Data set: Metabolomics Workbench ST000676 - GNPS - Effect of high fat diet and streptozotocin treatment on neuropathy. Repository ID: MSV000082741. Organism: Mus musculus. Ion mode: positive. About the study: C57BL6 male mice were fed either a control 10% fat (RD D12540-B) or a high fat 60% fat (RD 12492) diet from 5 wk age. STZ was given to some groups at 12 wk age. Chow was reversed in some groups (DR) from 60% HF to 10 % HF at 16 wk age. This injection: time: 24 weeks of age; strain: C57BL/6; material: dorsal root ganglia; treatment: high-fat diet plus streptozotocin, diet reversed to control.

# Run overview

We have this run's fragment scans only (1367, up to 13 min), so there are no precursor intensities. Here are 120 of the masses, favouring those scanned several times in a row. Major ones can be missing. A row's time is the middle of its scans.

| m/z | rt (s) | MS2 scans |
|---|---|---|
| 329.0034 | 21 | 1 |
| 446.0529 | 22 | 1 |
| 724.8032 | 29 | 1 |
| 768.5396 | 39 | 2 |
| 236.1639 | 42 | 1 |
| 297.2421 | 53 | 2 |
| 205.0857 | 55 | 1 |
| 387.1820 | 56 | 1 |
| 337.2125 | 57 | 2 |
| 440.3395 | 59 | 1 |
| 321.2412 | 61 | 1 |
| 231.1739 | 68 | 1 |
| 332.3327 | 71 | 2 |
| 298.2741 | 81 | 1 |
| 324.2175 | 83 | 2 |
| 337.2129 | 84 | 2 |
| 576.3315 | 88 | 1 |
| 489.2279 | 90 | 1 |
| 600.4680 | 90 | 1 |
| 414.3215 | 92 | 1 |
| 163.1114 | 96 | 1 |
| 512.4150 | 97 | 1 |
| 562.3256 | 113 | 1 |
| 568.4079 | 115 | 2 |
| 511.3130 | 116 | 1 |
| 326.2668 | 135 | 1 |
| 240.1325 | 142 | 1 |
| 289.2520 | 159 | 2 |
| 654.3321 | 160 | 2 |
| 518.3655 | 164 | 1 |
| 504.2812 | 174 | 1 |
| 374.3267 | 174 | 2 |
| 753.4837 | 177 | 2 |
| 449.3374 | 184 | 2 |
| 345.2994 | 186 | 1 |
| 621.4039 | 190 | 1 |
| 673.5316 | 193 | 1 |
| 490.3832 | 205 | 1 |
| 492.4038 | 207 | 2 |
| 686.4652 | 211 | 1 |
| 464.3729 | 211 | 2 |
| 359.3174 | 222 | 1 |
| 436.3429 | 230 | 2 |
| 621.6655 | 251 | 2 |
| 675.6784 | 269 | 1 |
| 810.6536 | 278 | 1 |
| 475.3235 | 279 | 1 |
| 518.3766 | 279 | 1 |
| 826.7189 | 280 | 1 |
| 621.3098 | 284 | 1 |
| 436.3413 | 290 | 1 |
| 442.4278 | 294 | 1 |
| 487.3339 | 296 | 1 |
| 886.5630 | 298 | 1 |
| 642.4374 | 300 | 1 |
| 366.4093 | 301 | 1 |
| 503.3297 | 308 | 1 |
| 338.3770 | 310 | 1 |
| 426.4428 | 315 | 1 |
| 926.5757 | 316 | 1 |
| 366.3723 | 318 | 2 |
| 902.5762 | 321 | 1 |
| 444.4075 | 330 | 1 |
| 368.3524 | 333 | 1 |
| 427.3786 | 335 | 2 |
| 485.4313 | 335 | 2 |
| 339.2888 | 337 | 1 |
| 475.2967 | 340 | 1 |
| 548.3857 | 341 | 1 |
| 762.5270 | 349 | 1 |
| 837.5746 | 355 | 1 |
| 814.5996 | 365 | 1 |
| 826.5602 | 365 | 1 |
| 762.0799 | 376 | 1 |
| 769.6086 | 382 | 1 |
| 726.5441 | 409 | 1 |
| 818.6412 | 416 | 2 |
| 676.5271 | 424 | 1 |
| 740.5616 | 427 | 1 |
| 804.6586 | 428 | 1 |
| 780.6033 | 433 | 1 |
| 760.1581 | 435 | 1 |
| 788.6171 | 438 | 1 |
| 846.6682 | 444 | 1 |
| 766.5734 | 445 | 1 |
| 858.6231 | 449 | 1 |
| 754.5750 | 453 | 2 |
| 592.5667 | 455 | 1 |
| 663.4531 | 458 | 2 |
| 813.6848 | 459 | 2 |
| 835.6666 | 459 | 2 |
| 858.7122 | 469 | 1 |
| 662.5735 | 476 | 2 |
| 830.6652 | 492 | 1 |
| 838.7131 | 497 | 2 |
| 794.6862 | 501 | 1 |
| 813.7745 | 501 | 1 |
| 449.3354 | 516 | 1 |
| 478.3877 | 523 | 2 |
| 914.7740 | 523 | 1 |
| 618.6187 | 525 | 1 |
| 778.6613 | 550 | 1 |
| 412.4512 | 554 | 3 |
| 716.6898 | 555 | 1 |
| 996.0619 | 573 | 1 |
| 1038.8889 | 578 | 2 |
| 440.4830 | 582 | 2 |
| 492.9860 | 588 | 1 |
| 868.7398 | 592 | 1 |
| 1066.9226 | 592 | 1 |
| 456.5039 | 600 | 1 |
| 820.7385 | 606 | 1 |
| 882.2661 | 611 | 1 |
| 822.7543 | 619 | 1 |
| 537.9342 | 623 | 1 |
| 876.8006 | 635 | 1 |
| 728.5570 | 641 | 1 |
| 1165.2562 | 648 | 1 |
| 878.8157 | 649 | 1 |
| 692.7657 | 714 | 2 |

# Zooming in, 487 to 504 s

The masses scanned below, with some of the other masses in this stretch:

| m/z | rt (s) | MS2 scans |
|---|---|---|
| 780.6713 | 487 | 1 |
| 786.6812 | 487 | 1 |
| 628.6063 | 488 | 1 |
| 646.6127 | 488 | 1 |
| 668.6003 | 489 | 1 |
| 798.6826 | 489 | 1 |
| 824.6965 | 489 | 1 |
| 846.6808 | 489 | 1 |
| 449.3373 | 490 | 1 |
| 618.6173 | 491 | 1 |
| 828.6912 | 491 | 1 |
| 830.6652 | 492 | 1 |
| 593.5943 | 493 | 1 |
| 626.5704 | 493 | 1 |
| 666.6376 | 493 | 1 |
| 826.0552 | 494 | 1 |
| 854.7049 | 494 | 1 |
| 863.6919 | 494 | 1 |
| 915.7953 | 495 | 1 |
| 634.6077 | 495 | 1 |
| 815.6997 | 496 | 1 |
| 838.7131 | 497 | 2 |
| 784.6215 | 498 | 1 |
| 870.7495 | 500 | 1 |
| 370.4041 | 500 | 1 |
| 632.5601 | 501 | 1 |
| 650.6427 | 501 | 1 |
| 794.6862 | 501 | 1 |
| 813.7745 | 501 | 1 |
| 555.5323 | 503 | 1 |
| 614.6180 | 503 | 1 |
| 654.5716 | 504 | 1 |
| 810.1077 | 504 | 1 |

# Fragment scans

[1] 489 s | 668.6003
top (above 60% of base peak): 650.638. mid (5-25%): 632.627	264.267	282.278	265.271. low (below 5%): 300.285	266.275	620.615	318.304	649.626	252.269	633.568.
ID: The ion is C42H79NNaO3+. Another ion of the same compound would help confirm this.

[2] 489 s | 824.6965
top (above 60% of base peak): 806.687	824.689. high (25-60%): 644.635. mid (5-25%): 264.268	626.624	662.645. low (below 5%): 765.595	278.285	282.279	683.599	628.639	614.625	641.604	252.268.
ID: Lipid HexCer 43:2;O2 (C49H93NO8, [M+H]+); chains and positions are not fixed.
Peaks:
- 264.268 C18H34N+
- 626.624 C43H80NO+
- 644.635 C43H82NO2+
- 662.645 C43H84NO3+
- 806.687 C49H92NO7+
- 824.689 C49H94NO8+ (precursor)

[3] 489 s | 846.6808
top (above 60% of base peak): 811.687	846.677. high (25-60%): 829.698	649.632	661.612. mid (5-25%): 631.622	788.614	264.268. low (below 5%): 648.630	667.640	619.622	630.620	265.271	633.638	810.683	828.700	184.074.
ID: Comes out with scan 2, and the two masses fit one molecule, C49H93NO8, as [M+H]+ there and [M+Na]+ here. Lipid HexCer 43:2;O2 (C49H93NO8, [M+Na]+); chains and positions are not fixed. Another ion of the same compound would help confirm this.
Peaks:
- 649.632 C46H81O+
- 846.677 C49H93NNaO8+ (precursor)

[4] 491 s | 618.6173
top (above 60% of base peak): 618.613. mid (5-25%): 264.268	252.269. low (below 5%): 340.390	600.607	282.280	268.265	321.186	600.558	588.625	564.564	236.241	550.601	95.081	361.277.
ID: The ion is C41H80NO2+. Likely class: Sphingolipids.
Peaks:
- 252.269 C17H34N+
- 264.268 C18H34N+
- 268.265 C17H34NO+
- 282.280 C18H36NO+
- 600.607 C41H78NO+
- 618.613 C41H80NO2+ (precursor)

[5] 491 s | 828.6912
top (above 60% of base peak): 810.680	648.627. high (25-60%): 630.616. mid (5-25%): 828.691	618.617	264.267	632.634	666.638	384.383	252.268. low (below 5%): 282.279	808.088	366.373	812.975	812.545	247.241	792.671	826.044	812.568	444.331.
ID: Ion C48H94NO9+, likely [M+H]+ of C48H93NO9; structure open. Likely class: Sphingolipids.
Peaks:
- 252.268 C17H34N+
- 264.267 C18H34N+
- 282.279 C18H36NO+
- 384.383 C24H50NO2+
- 618.617 C41H80NO2+
- 630.616 C42H80NO2+
- 632.634 C42H82NO2+
- 648.627 C42H82NO3+
- 666.638 C42H84NO4+
- 810.680 C48H92NO8+
- 828.691 C48H94NO9+ (precursor)

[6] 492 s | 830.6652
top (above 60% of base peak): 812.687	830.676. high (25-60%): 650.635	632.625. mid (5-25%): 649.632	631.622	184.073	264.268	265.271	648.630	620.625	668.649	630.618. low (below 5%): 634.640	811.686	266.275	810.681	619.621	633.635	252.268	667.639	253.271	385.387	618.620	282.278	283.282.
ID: Best ion formula, uncertain: C47H93NO8P+. Likely class: Glycerophospholipids. This scan alone may not settle the call.
Peaks:
- 184.073 C5H15NO4P+
- 264.268 C18H34N+
- 630.618 C42H80NO2+
- 631.622 C46H79+
- 648.630 C42H82NO3+
- 649.632 C46H81O+

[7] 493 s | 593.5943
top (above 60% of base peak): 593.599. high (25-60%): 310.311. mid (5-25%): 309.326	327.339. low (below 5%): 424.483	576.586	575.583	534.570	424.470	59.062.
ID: Likely CCCCCCCCCCCCCCCCCC(=O)NCCNC(=O)CCCCCCCCCCCCCCCCC or a close isomer (C38H76N2O2, [M+H]+). Likely class: Fatty Acyls.
Peaks:
- 309.326 C20H41N2+
- 310.311 C20H40NO+
- 327.339 C20H43N2O+
- 593.599 C38H77N2O2+ (precursor)

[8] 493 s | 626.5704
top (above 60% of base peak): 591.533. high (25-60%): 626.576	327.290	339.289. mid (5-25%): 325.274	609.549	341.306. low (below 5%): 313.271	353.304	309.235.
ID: Level 3: DG 17:0_18:1 | C38H72O5 | [M+NH4]+.
Peaks:
- 325.274 C20H37O3+
- 327.290 C20H39O3+
- 339.289 C21H39O3+
- 341.306 C21H41O3+
- 591.533 C38H71O4+
- 609.549 C38H73O5+
- 626.576 C38H76NO5+ (precursor)

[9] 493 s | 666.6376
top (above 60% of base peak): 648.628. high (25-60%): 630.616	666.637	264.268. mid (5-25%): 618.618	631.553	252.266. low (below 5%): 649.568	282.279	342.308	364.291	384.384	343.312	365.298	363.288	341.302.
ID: Lipid Cer 42:1;O3 (C42H83NO4, [M+H]+); chains and positions are not fixed.
Peaks:
- 252.266 C17H34N+
- 264.268 C18H34N+
- 618.618 C41H80NO2+
- 630.616 C42H80NO2+
- 648.628 C42H82NO3+
- 666.637 C42H84NO4+ (precursor)

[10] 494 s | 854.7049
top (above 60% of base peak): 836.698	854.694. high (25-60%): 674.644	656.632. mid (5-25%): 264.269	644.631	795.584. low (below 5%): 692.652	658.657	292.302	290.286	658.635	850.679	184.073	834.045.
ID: A weak lead: HexCer 44:2;O3, C50H95NO9, [M+H]+.
Peaks:
- 264.269 C18H34N+
- 644.631 C43H82NO2+
- 656.632 C44H82NO2+
- 674.644 C44H84NO3+
- 692.652 C44H86NO4+
- 836.698 C50H94NO8+

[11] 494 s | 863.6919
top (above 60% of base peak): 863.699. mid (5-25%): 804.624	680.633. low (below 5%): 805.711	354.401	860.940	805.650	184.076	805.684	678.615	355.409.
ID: Ion C49H97N2NaO6P+, likely [M+Na]+ of C49H97N2O6P; structure open. Likely class: Sphingolipids.
Peaks:
- 804.624 C46H88NNaO6P+
- 863.699 C49H97N2NaO6P+ (precursor)

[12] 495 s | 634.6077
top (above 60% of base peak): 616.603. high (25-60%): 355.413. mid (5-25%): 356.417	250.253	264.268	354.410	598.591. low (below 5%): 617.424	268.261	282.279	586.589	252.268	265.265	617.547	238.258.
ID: Ion C41H80NO3+, likely [M+H]+ of C41H79NO3; structure open. Likely class: Sphingolipids.
Peaks:
- 250.253 C17H32N+
- 264.268 C18H34N+
- 354.410 C24H52N+
- 598.591 C41H76NO+
- 616.603 C41H78NO2+

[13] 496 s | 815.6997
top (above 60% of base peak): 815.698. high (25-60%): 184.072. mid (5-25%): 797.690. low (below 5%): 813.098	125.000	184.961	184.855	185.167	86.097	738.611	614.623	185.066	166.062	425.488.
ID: Level 3: SM 42:1;O2 | C47H95N2O6P | [M+H]+. Sum composition; the individual chains are not resolved.
Peaks:
- 125.000 C2H6O4P+
- 184.072 C5H15NO4P+
- 797.690 C47H94N2O5P+
- 815.698 C47H96N2O6P+ (precursor)

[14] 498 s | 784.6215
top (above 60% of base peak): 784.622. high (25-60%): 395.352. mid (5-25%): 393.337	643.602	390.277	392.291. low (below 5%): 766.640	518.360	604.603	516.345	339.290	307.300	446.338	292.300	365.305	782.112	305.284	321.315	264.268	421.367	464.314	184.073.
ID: Ion C45H87NO7P+, likely [M+H]+ of C45H86NO7P; structure open. Likely class: Glycerophospholipids.
Peaks:
- 393.337 C25H45O3+
- 395.352 C25H47O3+
- 518.360 C27H53NO6P+
- 643.602 C43H79O3+
- 784.622 C45H87NO7P+ (precursor)

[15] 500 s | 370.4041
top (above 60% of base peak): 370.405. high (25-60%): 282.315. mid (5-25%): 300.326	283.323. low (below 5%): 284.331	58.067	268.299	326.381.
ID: The ion is C24H52NO+. Likely class: Organonitrogen compounds.
Peaks:
- 282.315 C19H40N+
- 284.331 C19H42N+
- 300.326 C19H42NO+
- 370.405 C24H52NO+ (precursor)

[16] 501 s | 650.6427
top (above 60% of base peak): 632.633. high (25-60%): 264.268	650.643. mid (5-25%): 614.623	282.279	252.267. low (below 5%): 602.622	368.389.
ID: Lipid: Cer 18:1;O2/24:0 (C42H83NO3, [M+H]+).
Peaks:
- 252.267 C17H34N+
- 264.268 C18H34N+
- 282.279 C18H36NO+
- 614.623 C42H80NO+
- 632.633 C42H82NO2+
- 650.643 C42H84NO3+ (precursor)

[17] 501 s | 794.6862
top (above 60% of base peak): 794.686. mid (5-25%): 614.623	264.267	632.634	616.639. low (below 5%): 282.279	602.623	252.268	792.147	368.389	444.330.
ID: Ion C48H92NO7+, likely [M+H-H2O]+ of C48H93NO8; structure open. Likely class: Sphingolipids.
Peaks:
- 252.268 C17H34N+
- 264.267 C18H34N+
- 282.279 C18H36NO+
- 368.389 C24H50NO+
- 444.330 C24H46NO6+
- 602.623 C41H80NO+
- 614.623 C42H80NO+
- 616.639 C42H82NO+
- 632.634 C42H82NO2+
- 794.686 C48H92NO7+ (precursor)

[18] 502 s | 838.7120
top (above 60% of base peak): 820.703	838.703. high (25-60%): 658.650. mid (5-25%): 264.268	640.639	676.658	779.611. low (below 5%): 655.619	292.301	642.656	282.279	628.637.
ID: Precursor loses H2O to 820.703, C6H12O6 to 658.650.

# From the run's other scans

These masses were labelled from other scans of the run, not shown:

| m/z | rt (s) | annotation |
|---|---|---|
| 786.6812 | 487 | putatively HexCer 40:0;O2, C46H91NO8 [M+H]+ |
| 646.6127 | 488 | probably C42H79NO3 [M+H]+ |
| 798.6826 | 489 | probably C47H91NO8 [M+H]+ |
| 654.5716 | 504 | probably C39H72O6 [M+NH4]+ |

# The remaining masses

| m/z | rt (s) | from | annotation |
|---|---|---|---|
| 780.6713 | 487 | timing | probably [M+H-H2O]+ of the molecule that gives 798.6826 (C47H91NO8) |
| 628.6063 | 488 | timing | probably [M+H-H2O]+ of the molecule that gives 646.6127 (C42H79NO3) |
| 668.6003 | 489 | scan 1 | probably C42H79NNaO3+ |
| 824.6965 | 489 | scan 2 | HexCer 43:2;O2, C49H93NO8 [M+H]+ |
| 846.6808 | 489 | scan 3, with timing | probably [M+Na]+ of the molecule that gives 824.6965 (HexCer 43:2;O2) |
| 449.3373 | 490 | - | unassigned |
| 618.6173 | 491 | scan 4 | C41H80NO2+ |
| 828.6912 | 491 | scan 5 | probably C48H93NO9 [M+H]+ |
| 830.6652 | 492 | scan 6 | tentatively C47H93NO8P+ |
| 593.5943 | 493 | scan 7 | likely CCCCCCCCCCCCCCCCCC(=O)NCCNC(=O)CCCCCCCCCCCCCCCCC or an isomer, C38H76N2O2 [M+H]+, usually a lab contaminant |
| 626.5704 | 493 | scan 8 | DG 17:0_18:1, C38H72O5 [M+NH4]+ |
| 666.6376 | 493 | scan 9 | Cer 42:1;O3, C42H83NO4 [M+H]+ |
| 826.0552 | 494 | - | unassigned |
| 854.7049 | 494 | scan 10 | tentatively HexCer 44:2;O3, C50H95NO9 [M+H]+ |
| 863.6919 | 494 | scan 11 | probably C49H97N2O6P [M+Na]+ |
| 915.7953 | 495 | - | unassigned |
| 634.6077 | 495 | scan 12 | probably C41H79NO3 [M+H]+ |
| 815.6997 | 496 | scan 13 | SM 42:1;O2, C47H95N2O6P [M+H]+ |
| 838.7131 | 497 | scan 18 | unassigned |
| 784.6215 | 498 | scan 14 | probably C45H86NO7P [M+H]+ |
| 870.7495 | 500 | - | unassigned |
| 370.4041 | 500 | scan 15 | C24H52NO+ |
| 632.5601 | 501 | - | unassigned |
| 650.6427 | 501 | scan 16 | Cer 18:1;O2/24:0, C42H83NO3 [M+H]+ |
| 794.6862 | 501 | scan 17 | probably C48H93NO8 [M+H-H2O]+ |
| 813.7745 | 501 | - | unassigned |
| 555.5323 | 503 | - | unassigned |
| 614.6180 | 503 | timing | probably [M+H-2H2O]+ of the molecule that gives 650.6427 (Cer 18:1;O2/24:0) |
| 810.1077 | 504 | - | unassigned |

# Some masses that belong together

- At 488 s, 2 masses probably come from one molecule, C42H79NO3: 646.6127 [M+H]+ and 628.6063 [M+H-H2O]+.
- At 489 s, 2 masses probably come from one molecule, C47H91NO8: 798.6826 [M+H]+ and 780.6713 [M+H-H2O]+.
- At 489 s, 2 masses probably come from one molecule, HexCer 43:2;O2 (C49H93NO8): 824.6965 [M+H]+ and 846.6808 [M+Na]+.
- At 501 s, 2 masses probably come from one molecule, Cer 18:1;O2/24:0 (C42H83NO3): 650.6427 [M+H]+ and 614.6180 [M+H-2H2O]+.